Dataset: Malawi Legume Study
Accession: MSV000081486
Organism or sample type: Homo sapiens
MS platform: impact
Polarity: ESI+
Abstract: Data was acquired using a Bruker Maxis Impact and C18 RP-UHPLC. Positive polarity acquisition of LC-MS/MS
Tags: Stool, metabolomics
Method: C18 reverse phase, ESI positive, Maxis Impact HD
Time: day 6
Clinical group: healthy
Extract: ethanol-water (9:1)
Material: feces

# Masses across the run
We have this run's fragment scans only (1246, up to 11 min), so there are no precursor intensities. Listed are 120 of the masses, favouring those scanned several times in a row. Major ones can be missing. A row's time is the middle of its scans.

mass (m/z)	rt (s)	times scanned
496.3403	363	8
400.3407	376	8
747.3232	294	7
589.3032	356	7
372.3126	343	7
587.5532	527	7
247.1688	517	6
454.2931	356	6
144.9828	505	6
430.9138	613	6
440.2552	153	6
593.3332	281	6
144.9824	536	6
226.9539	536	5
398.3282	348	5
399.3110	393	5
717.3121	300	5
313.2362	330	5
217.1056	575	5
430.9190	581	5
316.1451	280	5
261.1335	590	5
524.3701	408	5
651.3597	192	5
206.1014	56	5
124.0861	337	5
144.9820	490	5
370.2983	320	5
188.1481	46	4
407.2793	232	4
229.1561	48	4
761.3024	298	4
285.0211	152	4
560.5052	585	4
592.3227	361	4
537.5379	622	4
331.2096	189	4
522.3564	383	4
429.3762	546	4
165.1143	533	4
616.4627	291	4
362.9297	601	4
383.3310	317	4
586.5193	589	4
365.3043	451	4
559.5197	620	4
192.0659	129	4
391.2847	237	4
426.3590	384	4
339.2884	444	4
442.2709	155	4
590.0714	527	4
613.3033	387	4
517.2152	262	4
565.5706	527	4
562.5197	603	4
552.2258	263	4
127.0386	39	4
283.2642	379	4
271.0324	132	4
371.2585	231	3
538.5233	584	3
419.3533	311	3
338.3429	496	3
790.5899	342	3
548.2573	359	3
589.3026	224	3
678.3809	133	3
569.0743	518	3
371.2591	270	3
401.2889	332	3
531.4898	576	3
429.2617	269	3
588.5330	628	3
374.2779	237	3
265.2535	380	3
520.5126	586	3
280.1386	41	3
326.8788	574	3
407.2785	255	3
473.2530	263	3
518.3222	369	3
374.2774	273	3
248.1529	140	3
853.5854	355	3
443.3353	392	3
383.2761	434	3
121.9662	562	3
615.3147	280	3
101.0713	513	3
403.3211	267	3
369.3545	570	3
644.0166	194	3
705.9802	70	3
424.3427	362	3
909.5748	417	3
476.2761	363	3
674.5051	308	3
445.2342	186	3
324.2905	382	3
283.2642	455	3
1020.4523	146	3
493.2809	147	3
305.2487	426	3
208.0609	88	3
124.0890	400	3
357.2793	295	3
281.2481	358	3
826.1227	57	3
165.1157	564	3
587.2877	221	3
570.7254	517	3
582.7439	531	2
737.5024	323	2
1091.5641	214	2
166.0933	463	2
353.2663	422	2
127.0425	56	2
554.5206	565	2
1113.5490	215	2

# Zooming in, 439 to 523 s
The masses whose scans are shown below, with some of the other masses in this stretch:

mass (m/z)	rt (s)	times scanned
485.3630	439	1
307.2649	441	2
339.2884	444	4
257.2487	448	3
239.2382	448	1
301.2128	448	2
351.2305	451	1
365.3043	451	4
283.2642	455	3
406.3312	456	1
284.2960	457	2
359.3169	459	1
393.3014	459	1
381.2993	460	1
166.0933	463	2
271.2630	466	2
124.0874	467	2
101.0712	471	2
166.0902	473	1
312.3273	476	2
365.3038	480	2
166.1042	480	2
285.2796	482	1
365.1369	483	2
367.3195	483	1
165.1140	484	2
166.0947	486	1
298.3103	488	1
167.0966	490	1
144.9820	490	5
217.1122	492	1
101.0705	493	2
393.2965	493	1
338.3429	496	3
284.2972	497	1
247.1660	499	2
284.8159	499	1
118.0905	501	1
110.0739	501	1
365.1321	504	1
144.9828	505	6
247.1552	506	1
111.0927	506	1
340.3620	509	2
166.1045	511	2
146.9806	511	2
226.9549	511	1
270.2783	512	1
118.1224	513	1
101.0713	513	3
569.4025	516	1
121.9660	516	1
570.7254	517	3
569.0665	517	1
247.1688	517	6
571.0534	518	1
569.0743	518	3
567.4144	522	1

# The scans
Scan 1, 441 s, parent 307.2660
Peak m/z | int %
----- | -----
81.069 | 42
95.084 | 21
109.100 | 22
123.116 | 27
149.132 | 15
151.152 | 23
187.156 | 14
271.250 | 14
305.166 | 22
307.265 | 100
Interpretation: Ion formula C20H35O2+; adduct and structure open. This scan alone may not settle the call.

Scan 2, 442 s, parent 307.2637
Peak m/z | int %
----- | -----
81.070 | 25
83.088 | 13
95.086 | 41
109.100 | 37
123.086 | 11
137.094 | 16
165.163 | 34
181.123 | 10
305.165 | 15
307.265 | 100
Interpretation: Ion formula C20H35O2+; adduct and structure open.

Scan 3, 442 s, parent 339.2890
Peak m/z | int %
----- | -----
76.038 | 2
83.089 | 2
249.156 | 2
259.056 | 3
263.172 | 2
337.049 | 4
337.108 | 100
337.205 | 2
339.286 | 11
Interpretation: Ion formula probably C21H39O3+. This scan alone may not settle the call. Some main peaks are unassigned, so the spectrum may be mixed.

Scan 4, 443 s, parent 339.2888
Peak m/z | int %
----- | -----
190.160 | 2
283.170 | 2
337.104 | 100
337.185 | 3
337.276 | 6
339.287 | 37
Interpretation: Ion formula probably C21H39O3+. This scan alone may not settle the call. Some main peaks are unassigned, so the spectrum may be mixed.

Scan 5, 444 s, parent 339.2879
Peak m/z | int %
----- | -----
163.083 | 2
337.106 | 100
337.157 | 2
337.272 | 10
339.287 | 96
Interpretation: Ion formula probably C21H39O3+. This scan alone may not settle the call.

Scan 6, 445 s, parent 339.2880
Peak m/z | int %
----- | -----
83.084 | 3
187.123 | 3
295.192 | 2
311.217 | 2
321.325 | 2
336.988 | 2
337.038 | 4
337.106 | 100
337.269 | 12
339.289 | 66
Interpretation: Ion formula probably C21H39O3+. This scan alone may not settle the call. Some main peaks are unassigned, so the spectrum may be mixed.

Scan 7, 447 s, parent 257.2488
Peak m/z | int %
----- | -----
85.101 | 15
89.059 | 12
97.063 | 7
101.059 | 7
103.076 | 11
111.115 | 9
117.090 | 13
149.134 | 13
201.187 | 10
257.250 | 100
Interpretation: Ion formula probably C16H33O2+.

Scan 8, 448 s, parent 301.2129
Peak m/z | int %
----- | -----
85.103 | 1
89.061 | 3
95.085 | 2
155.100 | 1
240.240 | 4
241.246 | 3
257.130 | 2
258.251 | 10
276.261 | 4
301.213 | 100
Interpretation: Small ions: 95.085 C7H11+, 89.061 C4H9O2+. Possible markers: 89.061 (polyethylene glycol unit).

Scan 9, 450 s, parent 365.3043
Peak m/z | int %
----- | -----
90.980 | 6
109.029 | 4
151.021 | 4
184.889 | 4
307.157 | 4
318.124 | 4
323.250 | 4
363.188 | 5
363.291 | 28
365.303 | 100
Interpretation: Ion formula probably C23H41O3+. This scan alone may not settle the call.

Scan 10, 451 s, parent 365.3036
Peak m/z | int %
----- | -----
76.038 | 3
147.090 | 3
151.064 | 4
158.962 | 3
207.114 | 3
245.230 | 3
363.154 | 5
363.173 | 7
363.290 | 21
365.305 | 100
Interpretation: Ion formula probably C23H41O3+. This scan alone may not settle the call.

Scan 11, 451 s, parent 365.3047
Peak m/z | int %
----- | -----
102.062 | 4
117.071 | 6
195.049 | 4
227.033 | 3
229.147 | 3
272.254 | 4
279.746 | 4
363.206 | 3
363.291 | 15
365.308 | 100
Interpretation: Ion formula probably C23H41O3+. This scan alone may not settle the call.

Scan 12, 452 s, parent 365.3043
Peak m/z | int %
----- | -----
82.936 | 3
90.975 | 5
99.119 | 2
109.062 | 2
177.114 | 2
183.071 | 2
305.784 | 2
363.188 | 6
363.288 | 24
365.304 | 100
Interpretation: Ion formula probably C23H41O3+. This scan alone may not settle the call.

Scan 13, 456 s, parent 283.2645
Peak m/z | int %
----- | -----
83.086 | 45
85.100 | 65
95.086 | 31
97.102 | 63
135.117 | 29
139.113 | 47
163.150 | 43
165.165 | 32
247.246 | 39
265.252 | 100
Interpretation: Likely the lipid FA 18:1 (C18H34O2, [M+H]+). Confidence 0.81.
Annotated peaks: 83.086 C6H11+; 85.100 C6H13+ (loss of C12H22O2); 95.086 C7H11+ (loss of C11H24O2); 97.102 C7H13+ (loss of C11H22O2); 135.117 C10H15+; 139.113 C9H15O+ (loss of C9H20O); 265.252 C18H33O+ (loss of H2O)

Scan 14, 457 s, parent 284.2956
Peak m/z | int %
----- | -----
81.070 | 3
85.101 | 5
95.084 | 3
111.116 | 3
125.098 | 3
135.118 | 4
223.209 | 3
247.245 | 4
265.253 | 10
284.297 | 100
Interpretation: Ion formula probably C18H38NO+.

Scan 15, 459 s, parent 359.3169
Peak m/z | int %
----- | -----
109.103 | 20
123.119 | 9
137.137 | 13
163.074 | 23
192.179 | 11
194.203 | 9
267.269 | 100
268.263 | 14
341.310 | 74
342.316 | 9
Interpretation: C21H43O4+; most likely C21H42O4 as [M+H]+. No structure assigned.

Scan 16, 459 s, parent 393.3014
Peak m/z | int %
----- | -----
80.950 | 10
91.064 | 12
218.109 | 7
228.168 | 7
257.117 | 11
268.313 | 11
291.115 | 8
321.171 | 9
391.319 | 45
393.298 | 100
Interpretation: Ion formula probably C24H41O4+. This scan alone may not settle the call.

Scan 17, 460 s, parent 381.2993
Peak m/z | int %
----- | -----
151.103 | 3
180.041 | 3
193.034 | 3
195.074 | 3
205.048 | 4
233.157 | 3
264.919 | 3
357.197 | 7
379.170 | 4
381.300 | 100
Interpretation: Comes out with scan 15, and the two masses fit one molecule, C21H42O4, as [M+H]+ there and [M+Na]+ here. From this scan alone: Ion formula probably C23H41O4+. This scan alone may not settle the call.

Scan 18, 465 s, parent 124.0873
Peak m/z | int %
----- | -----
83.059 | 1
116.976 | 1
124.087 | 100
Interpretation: Ion formula probably C6H10N3+. Confidence 0.56.
Annotated peaks: 83.059 C4H7N2+ (loss of C2H3N); 124.087 C6H10N3+ precursor

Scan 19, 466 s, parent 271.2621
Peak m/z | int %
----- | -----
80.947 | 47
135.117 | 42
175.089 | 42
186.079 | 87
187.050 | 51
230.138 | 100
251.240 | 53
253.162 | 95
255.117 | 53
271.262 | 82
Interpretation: Ion formula C17H35O2+; adduct and structure open. This scan alone may not settle the call.

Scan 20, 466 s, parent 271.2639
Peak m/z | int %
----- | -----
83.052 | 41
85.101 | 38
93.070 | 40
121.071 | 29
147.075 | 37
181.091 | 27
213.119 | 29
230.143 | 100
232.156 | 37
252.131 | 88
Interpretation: Ion formula C17H35O2+; adduct and structure open. This scan alone may not settle the call.

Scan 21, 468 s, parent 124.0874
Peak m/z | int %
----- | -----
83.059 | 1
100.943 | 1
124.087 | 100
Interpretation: Ion formula C6H10N3+; adduct and structure open. This scan alone may not settle the call. Confidence 0.95.
Annotated peaks: 83.059 C4H7N2+ (loss of C2H3N); 124.087 C6H10N3+ precursor

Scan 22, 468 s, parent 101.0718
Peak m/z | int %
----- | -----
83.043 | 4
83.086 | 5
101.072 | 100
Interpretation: Ion formula C4H9N2O+; adduct and structure open. This scan alone may not settle the call.

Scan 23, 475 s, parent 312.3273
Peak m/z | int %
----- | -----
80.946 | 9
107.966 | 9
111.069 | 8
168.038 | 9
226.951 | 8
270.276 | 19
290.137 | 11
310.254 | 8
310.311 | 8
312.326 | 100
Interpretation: Ion formula probably C20H42NO+. This scan alone may not settle the call.

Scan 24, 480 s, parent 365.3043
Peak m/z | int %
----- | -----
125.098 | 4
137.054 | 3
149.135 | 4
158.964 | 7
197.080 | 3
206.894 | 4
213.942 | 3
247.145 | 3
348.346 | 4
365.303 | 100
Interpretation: Ion formula probably C21H42NaO3+. This ion alone may not settle the call.

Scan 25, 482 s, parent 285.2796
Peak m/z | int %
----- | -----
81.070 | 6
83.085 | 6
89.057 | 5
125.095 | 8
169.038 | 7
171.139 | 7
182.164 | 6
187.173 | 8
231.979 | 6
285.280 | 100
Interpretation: C18H37O2+; most likely C18H36O2 as [M+H]+. No structure assigned.

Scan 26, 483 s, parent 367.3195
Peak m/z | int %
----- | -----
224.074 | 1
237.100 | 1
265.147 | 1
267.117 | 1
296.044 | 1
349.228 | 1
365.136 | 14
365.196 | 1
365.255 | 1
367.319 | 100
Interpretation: Ion formula probably C23H43O3+. This scan alone may not settle the call.

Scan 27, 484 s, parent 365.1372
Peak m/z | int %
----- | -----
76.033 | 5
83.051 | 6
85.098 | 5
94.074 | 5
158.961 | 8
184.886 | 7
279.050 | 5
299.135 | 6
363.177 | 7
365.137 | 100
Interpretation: Ion formula probably C20H22NaO5+. This ion alone may not settle the call.

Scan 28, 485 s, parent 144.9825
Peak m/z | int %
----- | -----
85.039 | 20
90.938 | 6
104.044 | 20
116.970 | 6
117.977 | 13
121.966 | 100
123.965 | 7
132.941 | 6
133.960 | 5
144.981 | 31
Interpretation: Reads as inorganic or metal-containing ion. Confidence 0.80.

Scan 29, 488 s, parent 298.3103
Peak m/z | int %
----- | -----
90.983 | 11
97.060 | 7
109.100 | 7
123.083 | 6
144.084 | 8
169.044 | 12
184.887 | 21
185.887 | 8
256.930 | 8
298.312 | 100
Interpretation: Ion formula probably C19H40NO+. This scan alone may not settle the call.

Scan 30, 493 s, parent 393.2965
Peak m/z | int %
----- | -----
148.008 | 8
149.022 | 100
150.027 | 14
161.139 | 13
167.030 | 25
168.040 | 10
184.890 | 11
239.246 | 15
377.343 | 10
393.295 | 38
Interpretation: Small ions: 161.139 C6H17N4O+.

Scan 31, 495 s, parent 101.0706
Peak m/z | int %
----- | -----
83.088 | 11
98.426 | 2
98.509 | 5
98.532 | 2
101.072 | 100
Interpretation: Ion formula probably C4H9N2O+. This scan alone may not settle the call.

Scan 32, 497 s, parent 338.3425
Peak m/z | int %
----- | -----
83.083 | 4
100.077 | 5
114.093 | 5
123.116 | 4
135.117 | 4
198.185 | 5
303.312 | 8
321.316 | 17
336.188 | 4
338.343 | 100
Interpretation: Likely the lipid FA 22:1 amide (C22H43NO, [M+H]+).

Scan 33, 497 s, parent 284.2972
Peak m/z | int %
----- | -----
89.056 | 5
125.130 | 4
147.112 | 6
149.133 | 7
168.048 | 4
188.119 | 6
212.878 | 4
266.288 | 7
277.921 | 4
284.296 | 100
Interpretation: Ion formula probably C18H38NO+. This scan alone may not settle the call.

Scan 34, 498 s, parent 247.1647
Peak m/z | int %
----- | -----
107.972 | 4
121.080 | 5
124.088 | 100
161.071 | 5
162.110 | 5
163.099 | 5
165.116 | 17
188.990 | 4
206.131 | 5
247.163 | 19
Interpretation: Ion formula probably C12H19N6+. This scan alone may not settle the call. Confidence 0.75.
Annotated peaks: 124.088 C6H10N3+ (loss of C6H9N3); 163.099 C8H11N4+ (loss of C4H8N2)

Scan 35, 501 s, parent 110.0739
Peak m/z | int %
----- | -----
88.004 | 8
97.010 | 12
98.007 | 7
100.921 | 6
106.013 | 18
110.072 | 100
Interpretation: C5H8N3+; most likely C5H7N3 as [M+H]+. No structure assigned.

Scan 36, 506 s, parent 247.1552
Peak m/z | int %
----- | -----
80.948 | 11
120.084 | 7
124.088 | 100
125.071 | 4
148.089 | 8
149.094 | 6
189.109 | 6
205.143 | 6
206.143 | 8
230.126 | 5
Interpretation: Formula candidates: C13H19N4O+ 0.67; C12H23O5+ 0.32. Top candidate: [M+H]+ of C13H18N4O. Assuming C13H19N4O+: fragment formulas: 125.071 C6H9N2O+, 124.088 C6H10N3+.

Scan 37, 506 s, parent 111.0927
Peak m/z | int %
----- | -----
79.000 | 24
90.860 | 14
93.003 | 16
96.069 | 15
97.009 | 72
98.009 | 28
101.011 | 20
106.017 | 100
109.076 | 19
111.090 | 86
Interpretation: Ion formula probably C6H11N2+. This scan alone may not settle the call. Some main peaks are unassigned, so the spectrum may be mixed.

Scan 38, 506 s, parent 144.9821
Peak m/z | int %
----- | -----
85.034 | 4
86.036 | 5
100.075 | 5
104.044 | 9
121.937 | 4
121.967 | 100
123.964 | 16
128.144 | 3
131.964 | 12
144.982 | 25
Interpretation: Reads as inorganic or metal-containing ion. Confidence 0.80.

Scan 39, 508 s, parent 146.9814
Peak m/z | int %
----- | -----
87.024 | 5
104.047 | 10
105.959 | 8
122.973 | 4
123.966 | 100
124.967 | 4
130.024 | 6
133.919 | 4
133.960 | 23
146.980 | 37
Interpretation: Reads as inorganic or metal-containing ion. Confidence 0.80.

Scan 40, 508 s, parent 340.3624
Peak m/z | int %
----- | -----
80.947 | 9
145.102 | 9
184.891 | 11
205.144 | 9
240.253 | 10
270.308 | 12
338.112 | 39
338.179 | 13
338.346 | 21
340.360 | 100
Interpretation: Unassigned.

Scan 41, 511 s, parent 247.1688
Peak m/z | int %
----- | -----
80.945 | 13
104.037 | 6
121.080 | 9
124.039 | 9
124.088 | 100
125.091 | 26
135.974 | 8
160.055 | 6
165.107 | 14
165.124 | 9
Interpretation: Ion formula C12H19N6+; adduct and structure open. This scan alone may not settle the call. Confidence 0.94.
Annotated peaks: 124.088 C6H10N3+ (loss of C6H9N3)

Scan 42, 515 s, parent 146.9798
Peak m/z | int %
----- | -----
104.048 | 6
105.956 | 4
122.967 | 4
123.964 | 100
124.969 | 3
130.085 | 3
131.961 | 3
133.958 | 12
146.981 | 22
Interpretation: Reads as inorganic or metal-containing ion. Confidence 0.80.

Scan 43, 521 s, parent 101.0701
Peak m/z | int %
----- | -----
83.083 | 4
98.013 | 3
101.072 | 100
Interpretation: Ion formula probably C4H9N2O+. This scan alone may not settle the call.

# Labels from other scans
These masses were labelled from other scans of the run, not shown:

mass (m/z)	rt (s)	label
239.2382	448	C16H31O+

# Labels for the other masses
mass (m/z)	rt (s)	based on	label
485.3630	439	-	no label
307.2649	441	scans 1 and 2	probably C20H35O2+
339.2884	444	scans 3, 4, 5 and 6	tentatively C21H39O3+ (the spectrum may be mixed)
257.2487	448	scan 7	tentatively C16H33O2+
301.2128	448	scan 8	no label
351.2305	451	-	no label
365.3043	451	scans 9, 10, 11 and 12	tentatively C23H41O3+
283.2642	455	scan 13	likely FA 18:1, C18H34O2 [M+H]+
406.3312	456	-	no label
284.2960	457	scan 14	tentatively C18H38NO+
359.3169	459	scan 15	probably C21H42O4 [M+H]+
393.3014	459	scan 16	tentatively C24H41O4+
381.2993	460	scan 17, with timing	tentatively C23H41O4+, though it may just be [M+Na]+ of the molecule that gives 359.3169 (C21H42O4)
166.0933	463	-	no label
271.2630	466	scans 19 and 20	probably C17H35O2+
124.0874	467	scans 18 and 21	tentatively C6H10N3+
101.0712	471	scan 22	probably C4H9N2O+
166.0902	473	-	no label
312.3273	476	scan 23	tentatively C20H42NO+
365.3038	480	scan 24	tentatively C21H42NaO3+
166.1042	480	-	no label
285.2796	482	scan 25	probably C18H36O2 [M+H]+
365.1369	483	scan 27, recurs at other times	tentatively C20H22NaO5+ (perhaps background, or a peak's tail)
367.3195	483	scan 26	tentatively C23H43O3+
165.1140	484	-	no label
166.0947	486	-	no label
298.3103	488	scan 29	tentatively C19H40NO+
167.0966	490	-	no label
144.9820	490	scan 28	probably an inorganic or metal-containing ion
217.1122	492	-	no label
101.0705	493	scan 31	tentatively C4H9N2O+
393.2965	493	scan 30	no label
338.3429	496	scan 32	likely FA 22:1 amide, C22H43NO [M+H]+, usually a lab contaminant
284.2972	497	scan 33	tentatively C18H38NO+
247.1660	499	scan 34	tentatively C12H19N6+
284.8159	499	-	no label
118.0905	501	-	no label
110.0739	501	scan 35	probably C5H7N3 [M+H]+
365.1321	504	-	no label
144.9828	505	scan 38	probably an inorganic or metal-containing ion
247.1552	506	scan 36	no label
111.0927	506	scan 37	tentatively C6H11N2+ (the spectrum may be mixed)
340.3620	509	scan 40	no label
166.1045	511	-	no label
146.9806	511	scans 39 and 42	probably an inorganic or metal-containing ion
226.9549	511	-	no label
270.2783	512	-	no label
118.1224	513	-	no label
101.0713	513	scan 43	tentatively C4H9N2O+
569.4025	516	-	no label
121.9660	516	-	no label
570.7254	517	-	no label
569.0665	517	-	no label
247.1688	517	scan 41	probably C12H19N6+
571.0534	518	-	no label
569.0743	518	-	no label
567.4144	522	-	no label